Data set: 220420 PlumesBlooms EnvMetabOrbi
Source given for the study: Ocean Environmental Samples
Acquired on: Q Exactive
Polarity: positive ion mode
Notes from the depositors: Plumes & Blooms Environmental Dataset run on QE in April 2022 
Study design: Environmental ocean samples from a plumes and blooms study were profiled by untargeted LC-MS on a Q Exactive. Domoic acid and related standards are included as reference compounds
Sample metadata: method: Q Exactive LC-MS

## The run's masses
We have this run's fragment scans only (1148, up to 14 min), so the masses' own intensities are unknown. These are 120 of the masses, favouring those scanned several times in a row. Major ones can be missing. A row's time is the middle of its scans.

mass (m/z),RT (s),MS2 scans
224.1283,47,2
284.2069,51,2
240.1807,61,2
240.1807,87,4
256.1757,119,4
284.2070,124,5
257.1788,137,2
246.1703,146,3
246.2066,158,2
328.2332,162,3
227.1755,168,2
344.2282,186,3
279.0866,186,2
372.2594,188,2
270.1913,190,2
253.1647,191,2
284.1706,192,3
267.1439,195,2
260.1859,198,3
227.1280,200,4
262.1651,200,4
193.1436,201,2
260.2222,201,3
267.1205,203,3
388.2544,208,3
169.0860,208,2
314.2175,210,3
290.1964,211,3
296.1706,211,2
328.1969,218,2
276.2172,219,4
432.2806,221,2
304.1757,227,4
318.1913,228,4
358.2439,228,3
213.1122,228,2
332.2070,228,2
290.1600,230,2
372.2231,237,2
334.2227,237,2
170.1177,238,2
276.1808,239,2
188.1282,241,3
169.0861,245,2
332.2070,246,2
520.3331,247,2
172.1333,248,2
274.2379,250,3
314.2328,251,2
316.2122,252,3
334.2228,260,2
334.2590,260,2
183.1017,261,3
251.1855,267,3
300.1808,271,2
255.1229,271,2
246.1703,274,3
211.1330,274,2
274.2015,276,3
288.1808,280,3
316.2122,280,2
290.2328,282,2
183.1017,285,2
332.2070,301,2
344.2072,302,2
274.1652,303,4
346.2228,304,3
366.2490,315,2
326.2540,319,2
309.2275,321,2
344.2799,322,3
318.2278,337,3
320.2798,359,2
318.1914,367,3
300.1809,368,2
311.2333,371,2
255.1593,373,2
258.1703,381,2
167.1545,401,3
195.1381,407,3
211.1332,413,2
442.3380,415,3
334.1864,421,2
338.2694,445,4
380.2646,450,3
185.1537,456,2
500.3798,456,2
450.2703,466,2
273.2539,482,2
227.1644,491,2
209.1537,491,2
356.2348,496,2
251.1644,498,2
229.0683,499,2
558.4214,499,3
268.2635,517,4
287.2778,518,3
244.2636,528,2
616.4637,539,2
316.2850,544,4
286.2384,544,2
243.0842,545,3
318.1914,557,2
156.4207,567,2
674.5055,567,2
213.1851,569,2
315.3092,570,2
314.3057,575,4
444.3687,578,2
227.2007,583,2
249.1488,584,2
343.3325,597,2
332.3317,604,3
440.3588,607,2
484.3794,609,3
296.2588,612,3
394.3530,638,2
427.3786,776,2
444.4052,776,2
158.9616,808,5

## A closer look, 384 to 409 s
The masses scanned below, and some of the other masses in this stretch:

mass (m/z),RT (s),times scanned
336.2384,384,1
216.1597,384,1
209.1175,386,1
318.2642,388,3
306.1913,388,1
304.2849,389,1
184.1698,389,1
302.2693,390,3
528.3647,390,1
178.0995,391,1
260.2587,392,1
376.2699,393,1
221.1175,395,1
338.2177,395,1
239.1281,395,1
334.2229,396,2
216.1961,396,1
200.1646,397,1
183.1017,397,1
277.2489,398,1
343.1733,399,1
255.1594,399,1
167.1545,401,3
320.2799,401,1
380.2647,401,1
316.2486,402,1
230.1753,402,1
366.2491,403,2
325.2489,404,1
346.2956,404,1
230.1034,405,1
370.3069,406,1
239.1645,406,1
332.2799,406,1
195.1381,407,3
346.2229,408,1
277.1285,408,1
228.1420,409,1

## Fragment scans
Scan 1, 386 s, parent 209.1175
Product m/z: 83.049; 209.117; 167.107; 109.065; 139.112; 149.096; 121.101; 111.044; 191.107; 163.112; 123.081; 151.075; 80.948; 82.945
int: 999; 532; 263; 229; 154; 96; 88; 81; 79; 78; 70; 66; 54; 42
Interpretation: Ion formula C12H17O3+; adduct and structure open.
Fragment ions: 83.049 = C5H7O+; 109.065 = C7H9O+; 111.044 = C6H7O2+; 121.101 = C9H13+; 139.112 = C9H15O+; 149.096 = C10H13O+; 151.075 = C9H11O2+; 163.112 = C11H15O+; 167.107 = C10H15O2+; 191.107 = C12H15O2+; 209.117 = C12H17O3+ precursor

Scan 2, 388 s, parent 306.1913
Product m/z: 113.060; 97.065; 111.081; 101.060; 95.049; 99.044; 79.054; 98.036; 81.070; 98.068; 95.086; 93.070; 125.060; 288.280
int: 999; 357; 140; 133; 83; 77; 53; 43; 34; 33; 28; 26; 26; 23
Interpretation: Ion C14H28NO6+, likely [M+NH4]+ of C14H24O6; structure open.
Fragment ions: 79.054 = C6H7+; 95.049 = C6H7O+; 97.065 = C6H9O+; 99.044 = C5H7O2+; 101.060 = C5H9O2+; 111.081 = C7H11O+; 113.060 = C6H9O2+

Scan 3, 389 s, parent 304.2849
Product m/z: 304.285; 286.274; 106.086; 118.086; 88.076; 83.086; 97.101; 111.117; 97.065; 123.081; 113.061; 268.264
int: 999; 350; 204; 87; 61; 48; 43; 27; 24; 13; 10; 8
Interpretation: Ion C17H38NO3+, likely [M+H]+ of C17H37NO3; structure open.
Fragment ions: 83.086 = C6H11+; 88.076 = C4H10NO+; 97.065 = C6H9O+; 97.101 = C7H13+; 106.086 = C4H12NO2+; 111.117 = C8H15+; 118.086 = C5H12NO2+; 286.274 = C17H36NO2+; 304.285 = C17H38NO3+ precursor
Candidates for C17H37NO3 [M+H]+, with the chance of each: 14% CCCCCCCCCCCC(O)CN(CCO)CCO (in silico); 3% CCCCCCCCCC(O)CCCN(CCO)CCO (in silico); 83% not listed

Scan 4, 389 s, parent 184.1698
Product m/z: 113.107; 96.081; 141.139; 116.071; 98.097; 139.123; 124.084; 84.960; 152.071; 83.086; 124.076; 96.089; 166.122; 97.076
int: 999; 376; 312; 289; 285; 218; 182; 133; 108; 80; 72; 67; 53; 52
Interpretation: Ion formula C11H22NO+; adduct and structure open. This scan alone may not settle the call. Much of the strong signal is not assigned to this ion.

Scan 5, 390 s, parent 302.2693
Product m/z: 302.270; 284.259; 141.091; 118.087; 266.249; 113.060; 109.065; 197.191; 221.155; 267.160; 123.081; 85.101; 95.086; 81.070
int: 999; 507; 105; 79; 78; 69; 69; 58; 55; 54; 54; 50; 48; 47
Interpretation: Ion C17H36NO3+, likely [M+H]+ of C17H35NO3; structure open.
Fragment ions: 81.070 = C6H9+; 85.101 = C6H13+; 95.086 = C7H11+; 109.065 = C7H9O+; 113.060 = C6H9O2+; 118.087 = C5H12NO2+; 141.091 = C8H13O2+; 197.191 = C13H25O+; 284.259 = C17H34NO2+; 302.270 = C17H36NO3+ precursor

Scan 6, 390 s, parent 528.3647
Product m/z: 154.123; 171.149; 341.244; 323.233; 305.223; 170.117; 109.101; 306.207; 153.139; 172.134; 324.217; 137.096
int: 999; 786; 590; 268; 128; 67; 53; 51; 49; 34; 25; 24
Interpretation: Tentative formulas, best first: C27H50N3O7+, score 0.23. Low-mass fragments fit 171.149 C9H19N2O+, 170.117 C9H16NO2+, 154.123 C9H16NO+, 109.101 C8H13+.

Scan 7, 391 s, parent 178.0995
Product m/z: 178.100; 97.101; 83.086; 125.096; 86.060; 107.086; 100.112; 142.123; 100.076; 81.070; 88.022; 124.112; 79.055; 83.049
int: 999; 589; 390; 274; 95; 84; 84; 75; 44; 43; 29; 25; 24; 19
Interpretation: Tentatively 8-chlorooctanamide, NC(=O)CCCCCCCCl (C8H16ClNO, [M+H]+).
Fragment ions: 79.055 = C6H7+; 81.070 = C6H9+; 83.086 = C6H11+; 86.060 = C4H8NO+; 97.101 = C7H13+; 100.076 = C5H10NO+; 100.112 = C6H14N+; 124.112 = C8H14N+; 142.123 = C8H16NO+; 178.100 = C8H17ClNO+ precursor
Candidates for C8H16ClNO [M+H]+, with the chance of each: 64% 8-chlorooctanamide, NC(=O)CCCCCCCCl; 36% not listed

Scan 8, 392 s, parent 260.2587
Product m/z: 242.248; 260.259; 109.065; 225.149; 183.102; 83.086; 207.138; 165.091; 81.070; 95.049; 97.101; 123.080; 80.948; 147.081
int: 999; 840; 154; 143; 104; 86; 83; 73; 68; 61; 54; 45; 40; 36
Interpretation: Ion formula C15H34NO2+; adduct and structure open.
Fragment ions: 81.070 = C6H9+; 83.086 = C6H11+; 97.101 = C7H13+; 242.248 = C15H32NO+; 260.259 = C15H34NO2+ precursor

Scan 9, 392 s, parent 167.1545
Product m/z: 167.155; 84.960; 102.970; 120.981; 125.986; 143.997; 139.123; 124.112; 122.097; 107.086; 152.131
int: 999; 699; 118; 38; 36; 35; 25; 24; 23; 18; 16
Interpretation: Ion formula C10H19N2+; adduct and structure open. This ion alone may not settle the call.

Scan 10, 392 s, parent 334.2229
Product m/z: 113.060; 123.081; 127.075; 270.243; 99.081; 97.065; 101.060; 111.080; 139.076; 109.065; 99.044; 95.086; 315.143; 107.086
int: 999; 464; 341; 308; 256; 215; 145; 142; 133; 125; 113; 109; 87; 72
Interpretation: Ion C16H32NO6+, likely [M+NH4]+ of C16H28O6; structure open.
Fragment ions: 95.086 = C7H11+; 97.065 = C6H9O+; 99.044 = C5H7O2+; 99.081 = C6H11O+; 101.060 = C5H9O2+; 107.086 = C8H11+; 109.065 = C7H9O+; 111.080 = C7H11O+; 113.060 = C6H9O2+; 127.075 = C7H11O2+; 139.076 = C8H11O2+

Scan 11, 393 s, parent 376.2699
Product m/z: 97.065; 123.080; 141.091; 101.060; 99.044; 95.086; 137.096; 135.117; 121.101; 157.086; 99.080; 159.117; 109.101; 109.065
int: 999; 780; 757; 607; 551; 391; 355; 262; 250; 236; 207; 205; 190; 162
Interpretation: Ion C19H38NO6+, likely [M+NH4]+ of C19H34O6; structure open.
Fragment ions: 95.086 = C7H11+; 97.065 = C6H9O+; 99.044 = C5H7O2+; 99.080 = C6H11O+; 101.060 = C5H9O2+; 109.065 = C7H9O+; 109.101 = C8H13+; 121.101 = C9H13+; 135.117 = C10H15+; 137.096 = C9H13O+; 141.091 = C8H13O2+; 157.086 = C8H13O3+; 159.117 = C12H15+

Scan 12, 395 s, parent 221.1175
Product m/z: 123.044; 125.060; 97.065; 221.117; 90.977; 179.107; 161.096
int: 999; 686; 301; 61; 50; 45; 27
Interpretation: Ion formula C13H17O3+; adduct and structure open.
Fragment ions: 97.065 = C6H9O+; 123.044 = C7H7O2+; 125.060 = C7H9O2+; 179.107 = C11H15O2+; 221.117 = C13H17O3+ precursor

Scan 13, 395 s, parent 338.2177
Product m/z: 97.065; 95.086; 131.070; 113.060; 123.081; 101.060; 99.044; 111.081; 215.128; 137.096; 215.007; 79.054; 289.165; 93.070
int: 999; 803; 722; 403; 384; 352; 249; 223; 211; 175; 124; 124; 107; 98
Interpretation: Ion C15H32NO7+, likely [M+NH4]+ of C15H28O7; structure open.
Fragment ions: 79.054 = C6H7+; 93.070 = C7H9+; 95.086 = C7H11+; 97.065 = C6H9O+; 99.044 = C5H7O2+; 101.060 = C5H9O2+; 111.081 = C7H11O+; 113.060 = C6H9O2+; 131.070 = C6H11O3+; 137.096 = C9H13O+; 289.165 = C14H25O6+

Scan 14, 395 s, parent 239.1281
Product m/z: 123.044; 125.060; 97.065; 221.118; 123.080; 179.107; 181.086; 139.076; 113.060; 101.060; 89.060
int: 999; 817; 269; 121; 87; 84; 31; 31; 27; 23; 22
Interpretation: Ion formula C13H19O4+; adduct and structure open.
Fragment ions: 97.065 = C6H9O+; 123.044 = C7H7O2+; 125.060 = C7H9O2+; 179.107 = C11H15O2+; 221.118 = C13H17O3+

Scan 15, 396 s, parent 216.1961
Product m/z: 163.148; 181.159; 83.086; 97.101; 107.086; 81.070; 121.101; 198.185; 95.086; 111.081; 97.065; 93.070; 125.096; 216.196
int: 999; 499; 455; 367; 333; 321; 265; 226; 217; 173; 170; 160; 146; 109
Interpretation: Ion formula C12H26NO2+; adduct and structure open.
Fragment ions: 81.070 = C6H9+; 83.086 = C6H11+; 93.070 = C7H9+; 95.086 = C7H11+; 97.065 = C6H9O+; 97.101 = C7H13+; 107.086 = C8H11+; 111.081 = C7H11O+; 121.101 = C9H13+; 163.148 = C12H19+; 181.159 = C12H21O+; 198.185 = C12H24NO+; 216.196 = C12H26NO2+ precursor

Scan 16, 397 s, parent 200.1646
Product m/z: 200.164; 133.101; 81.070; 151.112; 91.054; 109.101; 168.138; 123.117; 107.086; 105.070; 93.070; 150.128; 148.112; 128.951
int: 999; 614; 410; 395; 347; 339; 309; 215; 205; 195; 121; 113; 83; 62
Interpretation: Ion formula C11H22NO2+; adduct and structure open.
Fragment ions: 81.070 = C6H9+; 91.054 = C7H7+; 93.070 = C7H9+; 105.070 = C8H9+; 107.086 = C8H11+; 109.101 = C8H13+; 123.117 = C9H15+; 133.101 = C10H13+; 148.112 = C10H14N+; 150.128 = C10H16N+; 151.112 = C10H15O+; 168.138 = C10H18NO+; 200.164 = C11H22NO2+ precursor

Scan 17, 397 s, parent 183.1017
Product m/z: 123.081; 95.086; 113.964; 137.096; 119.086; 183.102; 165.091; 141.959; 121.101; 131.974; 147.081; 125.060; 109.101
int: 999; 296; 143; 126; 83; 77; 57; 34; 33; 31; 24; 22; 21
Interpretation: Ion C10H15O3+, likely [M+H]+ of C10H14O3; structure open.
Fragment ions: 95.086 = C7H11+; 119.086 = C9H11+; 137.096 = C9H13O+; 165.091 = C10H13O2+; 183.102 = C10H15O3+ precursor

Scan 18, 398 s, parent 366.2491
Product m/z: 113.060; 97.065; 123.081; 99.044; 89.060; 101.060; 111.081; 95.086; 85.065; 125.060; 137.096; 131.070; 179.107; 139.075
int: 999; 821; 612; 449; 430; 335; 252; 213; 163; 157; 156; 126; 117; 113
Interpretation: Ion C17H36NO7+, likely [M+NH4]+ of C17H32O7; structure open.
Fragment ions: 85.065 = C5H9O+; 89.060 = C4H9O2+; 95.086 = C7H11+; 97.065 = C6H9O+; 99.044 = C5H7O2+; 101.060 = C5H9O2+; 111.081 = C7H11O+; 113.060 = C6H9O2+; 125.060 = C7H9O2+; 131.070 = C6H11O3+; 137.096 = C9H13O+; 139.075 = C8H11O2+; 179.107 = C11H15O2+

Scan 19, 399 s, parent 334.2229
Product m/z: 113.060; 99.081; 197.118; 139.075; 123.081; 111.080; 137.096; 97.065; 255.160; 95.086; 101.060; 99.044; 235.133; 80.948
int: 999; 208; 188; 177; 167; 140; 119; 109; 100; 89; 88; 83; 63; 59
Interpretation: Ion C16H32NO6+, likely [M+NH4]+ of C16H28O6; structure open.
Fragment ions: 95.086 = C7H11+; 97.065 = C6H9O+; 99.044 = C5H7O2+; 99.081 = C6H11O+; 101.060 = C5H9O2+; 111.080 = C7H11O+; 113.060 = C6H9O2+; 137.096 = C9H13O+; 139.075 = C8H11O2+; 235.133 = C14H19O3+; 255.160 = C14H23O4+

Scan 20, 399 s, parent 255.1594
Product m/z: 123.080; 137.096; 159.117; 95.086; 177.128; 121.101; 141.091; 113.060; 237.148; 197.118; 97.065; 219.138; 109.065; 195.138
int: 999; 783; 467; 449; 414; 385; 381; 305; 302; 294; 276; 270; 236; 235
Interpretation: Ion formula C14H23O4+; adduct and structure open.
Fragment ions: 95.086 = C7H11+; 97.065 = C6H9O+; 109.065 = C7H9O+; 113.060 = C6H9O2+; 121.101 = C9H13+; 137.096 = C9H13O+; 141.091 = C8H13O2+; 159.117 = C12H15+; 177.128 = C12H17O+; 195.138 = C12H19O2+; 197.118 = C11H17O3+; 219.138 = C14H19O2+; 237.148 = C14H21O3+

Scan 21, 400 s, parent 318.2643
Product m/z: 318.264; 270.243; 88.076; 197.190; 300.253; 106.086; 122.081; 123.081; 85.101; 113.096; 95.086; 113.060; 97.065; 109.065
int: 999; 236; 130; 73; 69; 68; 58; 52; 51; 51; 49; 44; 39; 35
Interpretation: Best ion formula, uncertain: C17H36NO4+.
Fragment ions: 85.101 = C6H13+; 88.076 = C4H10NO+; 95.086 = C7H11+; 97.065 = C6H9O+; 106.086 = C4H12NO2+; 109.065 = C7H9O+; 113.060 = C6H9O2+; 113.096 = C7H13O+; 122.081 = C4H12NO3+; 197.190 = C13H25O+; 270.243 = C16H32NO2+; 300.253 = C17H34NO3+; 318.264 = C17H36NO4+ precursor

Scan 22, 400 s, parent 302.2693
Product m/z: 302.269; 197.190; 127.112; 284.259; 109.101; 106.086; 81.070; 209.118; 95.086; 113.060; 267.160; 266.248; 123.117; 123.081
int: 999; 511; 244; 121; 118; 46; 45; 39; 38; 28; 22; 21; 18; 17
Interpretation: Ion formula C17H36NO3+; adduct and structure open.
Fragment ions: 81.070 = C6H9+; 95.086 = C7H11+; 106.086 = C4H12NO2+; 109.101 = C8H13+; 113.060 = C6H9O2+; 127.112 = C8H15O+; 197.190 = C13H25O+; 266.248 = C17H32NO+; 284.259 = C17H34NO2+; 302.269 = C17H36NO3+ precursor

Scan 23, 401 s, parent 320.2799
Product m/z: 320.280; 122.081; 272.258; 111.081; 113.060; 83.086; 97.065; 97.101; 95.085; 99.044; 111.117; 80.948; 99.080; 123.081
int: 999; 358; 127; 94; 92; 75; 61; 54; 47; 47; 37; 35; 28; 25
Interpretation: Best ion formula, uncertain: C17H38NO4+.
Fragment ions: 83.086 = C6H11+; 95.085 = C7H11+; 97.065 = C6H9O+; 97.101 = C7H13+; 99.044 = C5H7O2+; 99.080 = C6H11O+; 111.081 = C7H11O+; 111.117 = C8H15+; 113.060 = C6H9O2+; 122.081 = C4H12NO3+; 272.258 = C16H34NO2+; 320.280 = C17H38NO4+ precursor

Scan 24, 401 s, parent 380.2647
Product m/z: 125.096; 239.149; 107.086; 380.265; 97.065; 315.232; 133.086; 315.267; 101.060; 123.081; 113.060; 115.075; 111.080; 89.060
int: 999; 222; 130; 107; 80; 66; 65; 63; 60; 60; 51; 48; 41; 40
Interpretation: Best ion formula, uncertain: C18H38NO7+.
Fragment ions: 89.060 = C4H9O2+; 97.065 = C6H9O+; 101.060 = C5H9O2+; 107.086 = C8H11+; 111.080 = C7H11O+; 113.060 = C6H9O2+; 115.075 = C6H11O2+; 125.096 = C8H13O+; 133.086 = C6H13O3+; 239.149 = C10H23O6+; 380.265 = C18H38NO7+ precursor

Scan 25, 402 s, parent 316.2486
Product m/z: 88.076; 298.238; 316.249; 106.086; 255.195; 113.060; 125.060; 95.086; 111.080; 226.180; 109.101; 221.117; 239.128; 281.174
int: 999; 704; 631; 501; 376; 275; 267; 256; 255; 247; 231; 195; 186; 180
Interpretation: Ion formula C17H34NO4+; adduct and structure open.
Fragment ions: 88.076 = C4H10NO+; 95.086 = C7H11+; 106.086 = C4H12NO2+; 109.101 = C8H13+; 111.080 = C7H11O+; 113.060 = C6H9O2+; 125.060 = C7H9O2+; 226.180 = C13H24NO2+; 255.195 = C15H27O3+; 298.238 = C17H32NO3+; 316.249 = C17H34NO4+ precursor

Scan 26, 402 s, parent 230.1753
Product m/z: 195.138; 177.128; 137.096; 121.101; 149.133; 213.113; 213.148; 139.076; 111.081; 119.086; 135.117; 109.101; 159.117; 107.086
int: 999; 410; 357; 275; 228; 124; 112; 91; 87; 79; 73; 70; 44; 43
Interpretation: Ion C12H24NO3+, likely [M+NH4]+ of C12H20O3; structure open.
Fragment ions: 107.086 = C8H11+; 109.101 = C8H13+; 111.081 = C7H11O+; 119.086 = C9H11+; 121.101 = C9H13+; 135.117 = C10H15+; 137.096 = C9H13O+; 149.133 = C11H17+; 159.117 = C12H15+; 177.128 = C12H17O+; 195.138 = C12H19O2+; 213.148 = C12H21O3+

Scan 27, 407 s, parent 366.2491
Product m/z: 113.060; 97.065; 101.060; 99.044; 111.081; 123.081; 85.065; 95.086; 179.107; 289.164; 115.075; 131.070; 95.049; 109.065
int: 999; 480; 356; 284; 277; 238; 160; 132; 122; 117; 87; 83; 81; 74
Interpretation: Ion C17H36NO7+, likely [M+NH4]+ of C17H32O7; structure open.
Fragment ions: 85.065 = C5H9O+; 95.049 = C6H7O+; 95.086 = C7H11+; 97.065 = C6H9O+; 99.044 = C5H7O2+; 101.060 = C5H9O2+; 109.065 = C7H9O+; 111.081 = C7H11O+; 113.060 = C6H9O2+; 115.075 = C6H11O2+; 131.070 = C6H11O3+; 179.107 = C11H15O2+; 289.164 = C14H25O6+

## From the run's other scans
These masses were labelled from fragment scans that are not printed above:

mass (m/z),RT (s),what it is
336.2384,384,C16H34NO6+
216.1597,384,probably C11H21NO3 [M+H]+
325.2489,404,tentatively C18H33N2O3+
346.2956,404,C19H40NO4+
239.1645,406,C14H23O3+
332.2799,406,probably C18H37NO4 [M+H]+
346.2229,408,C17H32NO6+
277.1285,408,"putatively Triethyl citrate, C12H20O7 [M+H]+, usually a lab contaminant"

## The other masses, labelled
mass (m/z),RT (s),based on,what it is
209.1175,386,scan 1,C12H17O3+
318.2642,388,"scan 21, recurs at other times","tentatively C17H36NO4+ (perhaps background, or a peak's tail)"
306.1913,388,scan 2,probably C14H24O6 [M+NH4]+
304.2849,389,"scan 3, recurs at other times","probably C17H37NO3 [M+H]+ (perhaps background, or a peak's tail)"
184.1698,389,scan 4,probably C11H22NO+ (the spectrum may be mixed)
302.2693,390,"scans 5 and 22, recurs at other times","probably C17H35NO3 [M+H]+ (perhaps background, or a peak's tail)"
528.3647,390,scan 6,not assigned
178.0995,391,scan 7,"tentatively 8-chlorooctanamide, C8H16ClNO [M+H]+"
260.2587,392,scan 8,C15H34NO2+
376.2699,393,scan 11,probably C19H34O6 [M+NH4]+
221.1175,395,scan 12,C13H17O3+
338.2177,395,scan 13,probably C15H28O7 [M+NH4]+
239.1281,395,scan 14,C13H19O4+
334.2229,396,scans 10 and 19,probably C16H28O6 [M+NH4]+
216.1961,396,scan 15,C12H26NO2+
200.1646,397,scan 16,C11H22NO2+
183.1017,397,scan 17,probably C10H14O3 [M+H]+
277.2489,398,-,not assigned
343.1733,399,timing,probably [M+Na]+ of the molecule that gives 338.2177 (C15H28O7)
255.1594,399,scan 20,C14H23O4+
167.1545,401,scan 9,probably C10H19N2+
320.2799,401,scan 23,tentatively C17H38NO4+
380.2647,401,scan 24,tentatively C18H38NO7+
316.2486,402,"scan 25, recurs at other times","C17H34NO4+ (perhaps background, or a peak's tail)"
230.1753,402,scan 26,probably C12H20O3 [M+NH4]+
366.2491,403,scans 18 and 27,probably C17H32O7 [M+NH4]+
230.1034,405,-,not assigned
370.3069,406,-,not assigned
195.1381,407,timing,probably [M+H-H2O]+ of the molecule that gives 230.1753 (C12H20O3)
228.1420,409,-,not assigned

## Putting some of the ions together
- At 395 s, 2 masses probably come from one molecule, C15H28O7: 338.2177 [M+NH4]+ and 343.1733 [M+Na]+.
- At 402 s, 2 masses probably come from one molecule, C12H20O3: 230.1753 [M+NH4]+ and 195.1381 [M+H-H2O]+.